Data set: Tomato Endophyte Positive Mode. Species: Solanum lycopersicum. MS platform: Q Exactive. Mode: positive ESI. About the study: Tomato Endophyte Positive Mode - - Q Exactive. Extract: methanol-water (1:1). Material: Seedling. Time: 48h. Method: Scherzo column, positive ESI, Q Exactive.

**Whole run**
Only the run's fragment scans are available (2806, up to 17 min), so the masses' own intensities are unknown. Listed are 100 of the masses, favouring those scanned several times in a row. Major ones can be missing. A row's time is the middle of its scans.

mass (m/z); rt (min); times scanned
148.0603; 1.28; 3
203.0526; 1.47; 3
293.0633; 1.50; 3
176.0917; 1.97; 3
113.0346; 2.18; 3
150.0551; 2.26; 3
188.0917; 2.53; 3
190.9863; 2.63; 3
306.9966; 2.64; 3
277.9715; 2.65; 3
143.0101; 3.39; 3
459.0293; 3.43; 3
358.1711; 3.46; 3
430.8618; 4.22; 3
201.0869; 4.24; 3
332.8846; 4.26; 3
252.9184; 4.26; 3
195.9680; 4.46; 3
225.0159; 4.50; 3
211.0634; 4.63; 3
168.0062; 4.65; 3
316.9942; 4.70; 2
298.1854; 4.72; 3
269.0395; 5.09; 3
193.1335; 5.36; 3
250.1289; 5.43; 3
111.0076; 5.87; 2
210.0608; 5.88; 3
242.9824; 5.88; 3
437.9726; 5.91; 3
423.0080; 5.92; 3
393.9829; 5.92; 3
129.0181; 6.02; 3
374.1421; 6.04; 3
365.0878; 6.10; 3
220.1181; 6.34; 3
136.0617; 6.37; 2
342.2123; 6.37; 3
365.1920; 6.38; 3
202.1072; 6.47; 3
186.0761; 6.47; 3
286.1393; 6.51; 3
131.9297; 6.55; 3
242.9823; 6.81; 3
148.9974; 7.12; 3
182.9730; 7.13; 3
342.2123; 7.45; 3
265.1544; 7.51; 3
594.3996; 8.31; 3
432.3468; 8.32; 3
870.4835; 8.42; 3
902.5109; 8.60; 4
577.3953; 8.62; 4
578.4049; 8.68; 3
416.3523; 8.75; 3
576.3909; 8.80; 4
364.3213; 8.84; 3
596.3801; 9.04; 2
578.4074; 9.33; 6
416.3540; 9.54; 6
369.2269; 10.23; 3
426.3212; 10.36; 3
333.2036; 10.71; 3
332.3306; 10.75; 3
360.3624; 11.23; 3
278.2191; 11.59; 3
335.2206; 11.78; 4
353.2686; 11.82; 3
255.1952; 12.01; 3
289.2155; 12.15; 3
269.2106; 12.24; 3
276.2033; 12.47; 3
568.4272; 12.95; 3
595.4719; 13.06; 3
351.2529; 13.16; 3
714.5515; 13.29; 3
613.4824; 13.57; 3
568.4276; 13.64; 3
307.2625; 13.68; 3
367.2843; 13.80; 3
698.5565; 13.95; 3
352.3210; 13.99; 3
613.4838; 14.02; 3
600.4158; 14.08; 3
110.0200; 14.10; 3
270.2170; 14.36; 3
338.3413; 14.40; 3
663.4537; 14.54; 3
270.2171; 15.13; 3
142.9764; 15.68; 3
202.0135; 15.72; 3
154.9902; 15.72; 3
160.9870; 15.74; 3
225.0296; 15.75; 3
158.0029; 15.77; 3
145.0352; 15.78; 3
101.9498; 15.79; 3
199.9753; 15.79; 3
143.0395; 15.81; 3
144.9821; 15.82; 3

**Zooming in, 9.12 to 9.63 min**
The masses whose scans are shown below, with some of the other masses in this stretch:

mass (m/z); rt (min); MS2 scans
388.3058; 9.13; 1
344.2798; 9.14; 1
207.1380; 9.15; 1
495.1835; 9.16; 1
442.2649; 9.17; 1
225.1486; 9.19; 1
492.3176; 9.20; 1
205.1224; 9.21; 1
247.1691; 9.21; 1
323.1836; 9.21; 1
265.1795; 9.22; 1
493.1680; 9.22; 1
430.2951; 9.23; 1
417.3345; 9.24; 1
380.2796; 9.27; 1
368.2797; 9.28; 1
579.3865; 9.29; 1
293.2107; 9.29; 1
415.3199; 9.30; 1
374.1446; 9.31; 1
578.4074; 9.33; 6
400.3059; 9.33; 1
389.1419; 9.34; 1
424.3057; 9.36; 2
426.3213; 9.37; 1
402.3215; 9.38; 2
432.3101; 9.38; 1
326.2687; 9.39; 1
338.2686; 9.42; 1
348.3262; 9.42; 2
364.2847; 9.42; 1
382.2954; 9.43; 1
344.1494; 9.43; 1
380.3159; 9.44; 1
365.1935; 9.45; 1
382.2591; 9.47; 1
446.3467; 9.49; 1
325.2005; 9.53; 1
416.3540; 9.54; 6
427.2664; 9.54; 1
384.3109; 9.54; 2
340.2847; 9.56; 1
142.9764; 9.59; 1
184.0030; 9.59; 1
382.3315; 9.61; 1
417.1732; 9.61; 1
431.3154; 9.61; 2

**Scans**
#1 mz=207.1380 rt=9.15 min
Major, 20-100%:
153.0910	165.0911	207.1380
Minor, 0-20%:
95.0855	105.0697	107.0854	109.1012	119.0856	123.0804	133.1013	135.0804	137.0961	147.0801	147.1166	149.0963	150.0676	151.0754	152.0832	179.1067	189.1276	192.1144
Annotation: Likely formula C13H18O2 ([M+H]+, ion C13H19O2+).
Peak assignments: 123.0804: C8H11O+ (C5H8O lost); 135.0804: C9H11O+ (C4H8O lost); 137.0961: C9H13O+ (C4H6O lost); 151.0754: C9H11O2+ (C4H8 lost); 152.0832: C9H12O2+•; 153.0910: C9H13O2+ (C4H6 lost); 165.0911: C10H13O2+ (C3H6 lost); 192.1144: C12H16O2+•; 207.1380: C13H19O2+ (precursor)
Structure candidates for C13H18O2 [M+H]+, most likely first: 0.08 2,2,4,6,7-pentamethyl-3H-1-benzofuran-5-ol, Cc1c(C)c2c(c(C)c1O)CC(C)(C)O2; 0.04 2,5,7,8-tetramethyl-3,4-dihydro-2H-chromen-6-ol, Cc1c(C)c2c(c(C)c1O)CCC(C)O2; 0.88 something else

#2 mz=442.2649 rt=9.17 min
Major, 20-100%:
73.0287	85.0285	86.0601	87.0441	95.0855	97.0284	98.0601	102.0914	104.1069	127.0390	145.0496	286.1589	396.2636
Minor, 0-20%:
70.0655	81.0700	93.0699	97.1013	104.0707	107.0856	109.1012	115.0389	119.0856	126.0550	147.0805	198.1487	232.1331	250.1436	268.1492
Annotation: The ion is C19H40NO10+. Class: Fatty Acyls. A better scan would help confirm this.
Peak assignments: 73.0287: C3H5O2+; 81.0700: C6H9+; 85.0285: C4H5O2+; 87.0441: C4H7O2+; 93.0699: C7H9+; 95.0855: C7H11+; 97.0284: C5H5O2+; 97.1013: C7H13+; 107.0856: C8H11+; 109.1012: C8H13+; 115.0389: C5H7O3+; 119.0856: C9H11+; 127.0390: C6H7O3+; 145.0496: C6H9O4+; 147.0805: C10H11O+; 198.1487: C11H20NO2+; 232.1331: C14H18NO2+

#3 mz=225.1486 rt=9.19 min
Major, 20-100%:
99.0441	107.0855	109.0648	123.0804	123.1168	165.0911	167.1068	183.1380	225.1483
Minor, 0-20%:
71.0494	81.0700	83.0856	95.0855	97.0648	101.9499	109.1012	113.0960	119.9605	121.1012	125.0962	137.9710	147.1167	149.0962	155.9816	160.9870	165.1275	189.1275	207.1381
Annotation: The ion is C13H21O3+.
Peak assignments: 71.0494: C4H7O+; 81.0700: C6H9+; 83.0856: C6H11+; 95.0855: C7H11+; 97.0648: C6H9O+; 99.0441: C5H7O2+; 107.0855: C8H11+; 109.0648: C7H9O+; 109.1012: C8H13+; 113.0960: C7H13O+; 123.0804: C8H11O+; 123.1168: C9H15+; 125.0962: C8H13O+; 147.1167: C11H15+ (C2H6O3 lost); 149.0962: C10H13O+ (C3H8O2 lost); 165.0911: C10H13O2+ (C3H8O lost); 165.1275: C11H17O+ (C2H4O2 lost); 167.1068: C10H15O2+ (C3H6O lost); 183.1380: C11H19O2+ (C2H2O lost); 189.1275: C13H17O+ (2 H2O lost); 207.1381: C13H19O2+ (H2O lost); 225.1483: C13H21O3+ (precursor)

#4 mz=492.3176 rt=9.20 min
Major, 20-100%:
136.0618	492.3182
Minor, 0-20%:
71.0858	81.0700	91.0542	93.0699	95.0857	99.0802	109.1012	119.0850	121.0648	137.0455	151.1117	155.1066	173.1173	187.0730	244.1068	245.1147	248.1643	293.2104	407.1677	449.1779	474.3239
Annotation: Best ion formula, uncertain: C25H42N5O5+.
Peak assignments: 109.1012: C8H13+; 121.0648: C8H9O+; 136.0618: C5H6N5+; 248.1643: C15H22NO2+; 492.3182: C25H42N5O5+ (precursor)

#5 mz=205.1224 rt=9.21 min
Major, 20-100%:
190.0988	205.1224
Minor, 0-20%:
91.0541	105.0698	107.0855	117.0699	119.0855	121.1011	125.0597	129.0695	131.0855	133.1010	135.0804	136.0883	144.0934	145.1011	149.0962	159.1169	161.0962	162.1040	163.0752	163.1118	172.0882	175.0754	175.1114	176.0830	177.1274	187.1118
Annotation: The ion is C13H17O2+.
Peak assignments: 91.0541: C7H7+; 105.0698: C8H9+; 107.0855: C8H11+ (C5H6O2 lost); 117.0699: C9H9+ (C4H8O2 lost); 119.0855: C9H11+ (C4H6O2 lost); 125.0597: C7H9O2+ (C6H8 lost); 129.0695: C10H9+ (C3H8O2 lost); 131.0855: C10H11+ (C3H6O2 lost); 135.0804: C9H11O+ (C4H6O lost); 145.1011: C11H13+ (C2H4O2 lost); 149.0962: C10H13O+ (C3H4O lost); 159.1169: C12H15+ (CH2O2 lost); 161.0962: C11H13O+ (C2H4O lost); 163.0752: C10H11O2+ (C3H6 lost); 163.1118: C11H15O+ (C2H2O lost); 172.0882: C12H12O+•; 175.0754: C11H11O2+ (C2H6 lost); 175.1114: C12H15O+ (CH2O lost); 177.1274: C12H17O+ (CO lost); 187.1118: C13H15O+ (H2O lost); 190.0988: C12H14O2+•; 205.1224: C13H17O2+ (precursor)

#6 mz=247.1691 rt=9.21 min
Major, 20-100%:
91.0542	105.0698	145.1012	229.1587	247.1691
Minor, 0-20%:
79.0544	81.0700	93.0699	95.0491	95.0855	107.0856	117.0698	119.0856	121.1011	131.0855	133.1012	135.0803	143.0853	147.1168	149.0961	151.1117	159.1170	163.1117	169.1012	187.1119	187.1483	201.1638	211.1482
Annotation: The ion is C16H23O2+.
Peak assignments: 79.0544: C6H7+; 81.0700: C6H9+; 91.0542: C7H7+; 93.0699: C7H9+; 95.0491: C6H7O+; 95.0855: C7H11+; 105.0698: C8H9+; 107.0856: C8H11+; 117.0698: C9H9+; 119.0856: C9H11+; 131.0855: C10H11+; 133.1012: C10H13+; 135.0803: C9H11O+; 143.0853: C11H11+; 145.1012: C11H13+; 147.1168: C11H15+; 149.0961: C10H13O+ (C6H10O lost); 151.1117: C10H15O+ (C6H8O lost); 159.1170: C12H15+ (C4H8O2 lost); 163.1117: C11H15O+ (C5H8O lost); 169.1012: C13H13+; 187.1119: C13H15O+ (C3H8O lost); 187.1483: C14H19+ (C2H4O2 lost); 201.1638: C15H21+ (CH2O2 lost); 211.1482: C16H19+ (2 H2O lost); 229.1587: C16H21O+ (H2O lost); 247.1691: C16H23O2+ (precursor)

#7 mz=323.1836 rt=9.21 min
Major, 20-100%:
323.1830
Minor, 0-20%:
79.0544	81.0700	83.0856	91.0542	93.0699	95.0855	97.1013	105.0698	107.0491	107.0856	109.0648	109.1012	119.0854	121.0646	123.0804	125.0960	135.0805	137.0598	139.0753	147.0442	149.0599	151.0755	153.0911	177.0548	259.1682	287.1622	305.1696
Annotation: Mass differences fit 2 H2O to 287.1622, CH2O2 + H2O to 259.1682. Low-mass fragments fit 135.0805 C9H11O+, 125.0960 C8H13O+, 123.0804 C8H11O+, 121.0646 C8H9O+, 119.0854 C9H11+, 109.1012 C8H13+, 109.0648 C7H9O+, 107.0856 C8H11+, 107.0491 C7H7O+, 105.0698 C8H9+, 97.1013 C7H13+, 95.0855 C7H11+, 93.0699 C7H9+, 91.0542 C7H7+, 83.0856 C6H11+, 81.0700 C6H9+, 79.0544 C6H7+. Possible markers: 91.0542 (benzyl or tropylium).

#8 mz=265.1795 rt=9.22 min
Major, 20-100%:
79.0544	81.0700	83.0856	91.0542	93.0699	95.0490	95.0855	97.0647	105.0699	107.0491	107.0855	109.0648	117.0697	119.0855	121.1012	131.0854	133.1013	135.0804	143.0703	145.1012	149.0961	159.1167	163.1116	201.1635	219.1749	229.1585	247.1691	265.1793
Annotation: The ion is C16H25O3+.
Peak assignments: 79.0544: C6H7+; 81.0700: C6H9+; 83.0856: C6H11+; 91.0542: C7H7+; 93.0699: C7H9+; 95.0490: C6H7O+; 95.0855: C7H11+; 97.0647: C6H9O+; 105.0699: C8H9+; 107.0491: C7H7O+; 107.0855: C8H11+; 109.0648: C7H9O+; 117.0697: C9H9+; 119.0855: C9H11+; 131.0854: C10H11+; 133.1013: C10H13+; 135.0804: C9H11O+; 143.0703: C7H11O3+; 145.1012: C11H13+; 149.0961: C10H13O+; 159.1167: C12H15+; 163.1116: C11H15O+; 201.1635: C15H21+ (CH2O2 + H2O lost); 219.1749: C15H23O+ (CH2O2 lost); 229.1585: C16H21O+ (2 H2O lost); 247.1691: C16H23O2+ (H2O lost); 265.1793: C16H25O3+ (precursor)

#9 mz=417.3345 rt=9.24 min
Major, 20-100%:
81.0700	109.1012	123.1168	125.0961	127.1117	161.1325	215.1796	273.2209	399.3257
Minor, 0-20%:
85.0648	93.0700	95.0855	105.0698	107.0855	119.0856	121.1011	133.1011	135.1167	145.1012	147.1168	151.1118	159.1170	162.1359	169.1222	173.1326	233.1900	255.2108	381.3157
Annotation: Likely formula C27H44O3 ([M+H]+, ion C27H45O3+).
Peak assignments: 81.0700: C6H9+; 85.0648: C5H9O+; 93.0700: C7H9+; 95.0855: C7H11+; 105.0698: C8H9+; 107.0855: C8H11+; 109.1012: C8H13+; 119.0856: C9H11+; 123.1168: C9H15+; 125.0961: C8H13O+; 127.1117: C8H15O+; 133.1011: C10H13+; 135.1167: C10H15+; 145.1012: C11H13+; 147.1168: C11H15+; 151.1118: C10H15O+; 159.1170: C12H15+; 161.1325: C12H17+; 169.1222: C10H17O2+; 173.1326: C13H17+; 215.1796: C16H23+; 233.1900: C16H25O+; 255.2108: C19H27+; 273.2209: C19H29O+; 381.3157: C27H41O+ (2 H2O lost); 399.3257: C27H43O2+ (H2O lost)
Structure candidates for C27H44O3 [M+H]+, most likely first: 0.09 CC1CCC2(OC1)OC1CC3C4CCC5CCC(O)CC5(C)C4CCC3(C)C1C2C; 0.04 CC1=C(CCC(C)CO)OC2CC3C4CCC5CC(O)CCC5(C)C4CCC3(C)C12; 0.04 CC1CCC2(OC1)OC1CC3C4CCC5CCCCC5(C)C4CCC3(C)C1(O)C2C; 0.04 Spirostan-23-ol, CC1COC2(OC3CC4C5CCC6CCCCC6(C)C5CCC4(C)C3C2C)C(O)C1; 0.79 something else

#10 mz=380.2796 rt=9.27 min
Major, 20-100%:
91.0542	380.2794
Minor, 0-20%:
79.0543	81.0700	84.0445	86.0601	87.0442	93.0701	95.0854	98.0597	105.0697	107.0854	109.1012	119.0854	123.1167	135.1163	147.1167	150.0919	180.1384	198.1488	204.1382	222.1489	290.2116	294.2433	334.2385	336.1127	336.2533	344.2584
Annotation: Best ion formula, uncertain: C22H38NO4+.
Peak assignments: 79.0543: C6H7+; 81.0700: C6H9+; 84.0445: C4H6NO+; 86.0601: C4H8NO+; 87.0442: C4H7O2+; 91.0542: C7H7+; 93.0701: C7H9+; 95.0854: C7H11+; 98.0597: C5H8NO+; 105.0697: C8H9+; 107.0854: C8H11+; 109.1012: C8H13+; 119.0854: C9H11+; 123.1167: C9H15+; 135.1163: C10H15+; 147.1167: C11H15+; 150.0919: C9H12NO+; 180.1384: C11H18NO+; 198.1488: C11H20NO2+; 204.1382: C13H18NO+; 222.1489: C13H20NO2+; 290.2116: C18H28NO2+ (C4H10O2 lost); 294.2433: C18H32NO2+ (C4H6O2 lost); 334.2385: C20H32NO3+ (C2H6O lost); 336.2533: C20H34NO3+ (C2H4O lost); 344.2584: C22H34NO2+ (2 H2O lost); 380.2794: C22H38NO4+ (precursor)

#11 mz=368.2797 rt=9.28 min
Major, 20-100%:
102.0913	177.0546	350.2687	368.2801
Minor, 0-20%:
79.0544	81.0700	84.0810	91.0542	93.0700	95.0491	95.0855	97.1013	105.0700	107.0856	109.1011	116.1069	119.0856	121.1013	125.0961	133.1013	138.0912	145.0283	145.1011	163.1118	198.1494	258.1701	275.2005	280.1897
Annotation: The ion is C21H38NO4+.
Peak assignments: 79.0544: C6H7+; 81.0700: C6H9+; 84.0810: C5H10N+; 91.0542: C7H7+; 93.0700: C7H9+; 95.0491: C6H7O+; 95.0855: C7H11+; 97.1013: C7H13+; 102.0913: C5H12NO+; 105.0700: C8H9+; 107.0856: C8H11+; 109.1011: C8H13+; 116.1069: C6H14NO+; 119.0856: C9H11+; 125.0961: C8H13O+; 133.1013: C10H13+; 138.0912: C8H12NO+; 145.0283: C9H5O2+; 145.1011: C11H13+; 163.1118: C11H15O+; 177.0546: C10H9O3+; 198.1494: C11H20NO2+; 258.1701: C13H24NO4+; 275.2005: C18H27O2+; 280.1897: C16H26NO3+ (C5H12O lost); 350.2687: C21H36NO3+ (H2O lost); 368.2801: C21H38NO4+ (precursor)

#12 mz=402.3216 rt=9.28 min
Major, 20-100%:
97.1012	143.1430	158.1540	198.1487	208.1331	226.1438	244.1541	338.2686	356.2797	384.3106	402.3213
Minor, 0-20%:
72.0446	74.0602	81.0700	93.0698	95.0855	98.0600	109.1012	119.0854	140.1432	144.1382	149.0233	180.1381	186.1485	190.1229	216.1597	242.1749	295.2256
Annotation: Best ion formula, uncertain: C22H44NO5+.
Peak assignments: 72.0446: C3H6NO+; 74.0602: C3H8NO+; 81.0700: C6H9+; 93.0698: C7H9+; 95.0855: C7H11+; 97.1012: C7H13+; 98.0600: C5H8NO+; 109.1012: C8H13+; 119.0854: C9H11+; 140.1432: C9H18N+; 143.1430: C9H19O+; 144.1382: C8H18NO+; 158.1540: C9H20NO+; 180.1381: C11H18NO+; 186.1485: C10H20NO2+; 190.1229: C12H16NO+; 198.1487: C11H20NO2+; 208.1331: C12H18NO2+; 216.1597: C11H22NO3+; 242.1749: C13H24NO3+; 244.1541: C12H22NO4+; 338.2686: C20H36NO3+; 356.2797: C20H38NO4+ (C2H6O lost); 384.3106: C22H42NO4+ (H2O lost); 402.3213: C22H44NO5+ (precursor)

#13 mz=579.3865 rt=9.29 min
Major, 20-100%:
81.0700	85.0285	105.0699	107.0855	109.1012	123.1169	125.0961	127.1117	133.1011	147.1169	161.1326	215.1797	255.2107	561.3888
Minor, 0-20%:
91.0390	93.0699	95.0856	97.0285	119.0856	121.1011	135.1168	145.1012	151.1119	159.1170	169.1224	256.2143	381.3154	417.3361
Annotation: Low-mass fragments fit 169.1224 C10H17O2+, 161.1326 C12H17+, 159.1170 C12H15+, 151.1119 C10H15O+, 147.1169 C11H15+, 145.1012 C11H13+, 135.1168 C10H15+, 133.1011 C10H13+, 127.1117 C8H15O+, 125.0961 C8H13O+, 123.1169 C9H15+, 119.0856 C9H11+, 109.1012 C8H13+, 107.0855 C8H11+, 105.0699 C8H9+, 97.0285 C5H5O2+, 95.0856 C7H11+, 93.0699 C7H9+, 91.0390 C3H7O3+, 85.0285 C4H5O2+, 81.0700 C6H9+. Formula candidates: C33H55O8+, score 0.18. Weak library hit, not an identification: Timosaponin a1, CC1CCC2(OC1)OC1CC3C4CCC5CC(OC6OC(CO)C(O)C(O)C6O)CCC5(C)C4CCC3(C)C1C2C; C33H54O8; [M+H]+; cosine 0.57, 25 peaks.

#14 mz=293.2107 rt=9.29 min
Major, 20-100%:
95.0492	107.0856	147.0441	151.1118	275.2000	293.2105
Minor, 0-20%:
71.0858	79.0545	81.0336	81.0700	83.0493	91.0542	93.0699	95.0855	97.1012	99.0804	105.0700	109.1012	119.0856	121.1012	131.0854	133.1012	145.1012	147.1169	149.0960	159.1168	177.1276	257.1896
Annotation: The ion is C18H29O3+.
Peak assignments: 71.0858: C5H11+; 79.0545: C6H7+; 81.0336: C5H5O+; 81.0700: C6H9+; 83.0493: C5H7O+; 91.0542: C7H7+; 93.0699: C7H9+; 95.0492: C6H7O+; 95.0855: C7H11+; 97.1012: C7H13+; 99.0804: C6H11O+; 105.0700: C8H9+; 107.0856: C8H11+; 109.1012: C8H13+; 119.0856: C9H11+; 131.0854: C10H11+; 133.1012: C10H13+; 145.1012: C11H13+; 147.0441: C9H7O2+; 147.1169: C11H15+; 149.0960: C10H13O+; 151.1118: C10H15O+; 159.1168: C12H15+; 177.1276: C12H17O+; 257.1896: C18H25O+ (2 H2O lost); 275.2000: C18H27O2+ (H2O lost); 293.2105: C18H29O3+ (precursor)

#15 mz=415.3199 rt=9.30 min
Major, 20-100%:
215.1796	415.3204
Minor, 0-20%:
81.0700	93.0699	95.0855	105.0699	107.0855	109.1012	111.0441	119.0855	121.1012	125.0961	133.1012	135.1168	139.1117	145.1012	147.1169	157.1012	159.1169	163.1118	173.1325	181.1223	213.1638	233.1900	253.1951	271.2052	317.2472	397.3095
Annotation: The ion is C27H43O3+.
Peak assignments: 81.0700: C6H9+; 93.0699: C7H9+; 95.0855: C7H11+; 105.0699: C8H9+; 107.0855: C8H11+; 109.1012: C8H13+; 111.0441: C6H7O2+; 119.0855: C9H11+; 125.0961: C8H13O+; 133.1012: C10H13+; 135.1168: C10H15+; 139.1117: C9H15O+; 145.1012: C11H13+; 147.1169: C11H15+; 157.1012: C12H13+; 159.1169: C12H15+; 163.1118: C11H15O+; 173.1325: C13H17+; 181.1223: C11H17O2+; 213.1638: C16H21+; 215.1796: C16H23+; 233.1900: C16H25O+; 253.1951: C19H25+; 271.2052: C19H27O+; 317.2472: C21H33O2+ (C6H10O lost); 397.3095: C27H41O2+ (H2O lost); 415.3204: C27H43O3+ (precursor)

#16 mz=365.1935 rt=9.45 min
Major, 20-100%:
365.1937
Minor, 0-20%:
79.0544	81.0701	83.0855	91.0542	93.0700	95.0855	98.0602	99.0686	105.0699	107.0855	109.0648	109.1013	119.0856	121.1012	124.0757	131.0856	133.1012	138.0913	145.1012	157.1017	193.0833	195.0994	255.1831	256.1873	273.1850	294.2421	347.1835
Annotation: Mass differences fit H2O to 347.1835. Low-mass fragments fit 157.1017 C12H13+, 145.1012 C11H13+, 138.0913 C8H12NO+, 133.1012 C10H13+, 131.0856 C10H11+, 124.0757 C7H10NO+, 119.0856 C9H11+, 109.1013 C8H13+, 109.0648 C7H9O+, 107.0855 C8H11+, 105.0699 C8H9+, 98.0602 C5H8NO+, 95.0855 C7H11+, 93.0700 C7H9+, 91.0542 C7H7+, 83.0855 C6H11+, 81.0701 C6H9+, 79.0544 C6H7+. Possible markers: 91.0542 (benzyl or tropylium).

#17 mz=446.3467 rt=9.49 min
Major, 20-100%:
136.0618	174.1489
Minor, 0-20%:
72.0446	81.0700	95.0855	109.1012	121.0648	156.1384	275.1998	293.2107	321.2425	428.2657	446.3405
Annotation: Low-mass fragments fit 174.1489 C9H20NO2+, 156.1384 C9H18NO+, 136.0618 C5H6N5+. Possible markers: 136.0618 (protonated adenine).

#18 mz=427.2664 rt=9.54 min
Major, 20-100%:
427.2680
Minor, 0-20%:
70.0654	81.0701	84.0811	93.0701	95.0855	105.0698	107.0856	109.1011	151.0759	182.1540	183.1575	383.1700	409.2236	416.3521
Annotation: Low-mass fragments fit 151.0759 C9H11O2+, 109.1011 C8H13+, 107.0856 C8H11+, 105.0698 C8H9+, 95.0855 C7H11+, 93.0701 C7H9+, 84.0811 C5H10N+, 81.0701 C6H9+, 70.0654 C4H8N+. Possible markers: 70.0654 (proline immonium).

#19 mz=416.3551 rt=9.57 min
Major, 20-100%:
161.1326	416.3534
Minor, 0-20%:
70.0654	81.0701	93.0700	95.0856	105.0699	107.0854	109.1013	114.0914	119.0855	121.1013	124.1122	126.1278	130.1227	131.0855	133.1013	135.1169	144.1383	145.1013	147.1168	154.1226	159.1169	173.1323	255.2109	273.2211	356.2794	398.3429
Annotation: Low-mass fragments fit 173.1323 C13H17+, 161.1326 C12H17+, 159.1169 C12H15+, 154.1226 C9H16NO+, 147.1168 C11H15+, 145.1013 C11H13+, 144.1383 C8H18NO+, 135.1169 C10H15+, 133.1013 C10H13+, 131.0855 C10H11+, 130.1227 C7H16NO+, 126.1278 C8H16N+, 124.1122 C8H14N+, 119.0855 C9H11+, 114.0914 C6H12NO+, 109.1013 C8H13+, 107.0854 C8H11+, 105.0699 C8H9+, 95.0856 C7H11+, 93.0700 C7H9+, 81.0701 C6H9+, 70.0654 C4H8N+. Possible markers: 70.0654 (proline immonium).

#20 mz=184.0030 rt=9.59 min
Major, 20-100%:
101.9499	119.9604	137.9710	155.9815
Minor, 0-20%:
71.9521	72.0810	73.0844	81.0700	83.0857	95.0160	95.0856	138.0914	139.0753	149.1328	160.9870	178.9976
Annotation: Likely inorganic or metal-containing ion.

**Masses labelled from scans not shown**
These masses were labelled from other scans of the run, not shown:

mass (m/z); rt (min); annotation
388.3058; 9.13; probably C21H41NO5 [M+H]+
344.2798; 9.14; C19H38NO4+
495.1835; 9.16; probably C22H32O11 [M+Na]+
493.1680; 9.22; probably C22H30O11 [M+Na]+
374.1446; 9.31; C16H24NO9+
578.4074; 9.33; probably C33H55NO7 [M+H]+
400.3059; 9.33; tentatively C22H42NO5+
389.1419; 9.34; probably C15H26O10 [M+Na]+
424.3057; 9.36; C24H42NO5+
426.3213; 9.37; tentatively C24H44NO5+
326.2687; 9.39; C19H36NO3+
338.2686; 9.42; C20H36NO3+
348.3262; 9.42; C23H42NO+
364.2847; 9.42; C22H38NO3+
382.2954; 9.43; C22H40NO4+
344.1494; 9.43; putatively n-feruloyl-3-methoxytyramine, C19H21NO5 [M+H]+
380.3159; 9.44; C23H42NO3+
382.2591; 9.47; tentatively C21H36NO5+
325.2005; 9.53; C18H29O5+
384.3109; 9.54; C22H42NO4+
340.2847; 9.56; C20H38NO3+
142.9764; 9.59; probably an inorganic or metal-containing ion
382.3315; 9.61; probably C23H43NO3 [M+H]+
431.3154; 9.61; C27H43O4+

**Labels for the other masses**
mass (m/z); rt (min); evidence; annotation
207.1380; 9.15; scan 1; probably C13H18O2 [M+H]+
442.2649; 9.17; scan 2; probably C19H40NO10+
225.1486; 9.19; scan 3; C13H21O3+
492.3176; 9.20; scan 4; tentatively C25H42N5O5+
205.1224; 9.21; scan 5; C13H17O2+
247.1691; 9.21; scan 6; C16H23O2+
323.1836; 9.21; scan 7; unknown
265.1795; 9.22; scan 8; C16H25O3+
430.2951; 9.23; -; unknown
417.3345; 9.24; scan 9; probably C27H44O3 [M+H]+
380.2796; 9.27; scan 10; tentatively C22H38NO4+
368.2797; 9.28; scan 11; C21H38NO4+
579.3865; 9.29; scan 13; unknown
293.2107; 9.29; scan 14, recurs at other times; C18H29O3+ (perhaps background, or a peak's tail)
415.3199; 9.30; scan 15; C27H43O3+
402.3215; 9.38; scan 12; tentatively C22H44NO5+
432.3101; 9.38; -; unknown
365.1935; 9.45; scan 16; unknown
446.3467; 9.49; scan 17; unknown
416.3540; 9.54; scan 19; unknown
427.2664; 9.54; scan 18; unknown
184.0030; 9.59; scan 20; probably an inorganic or metal-containing ion
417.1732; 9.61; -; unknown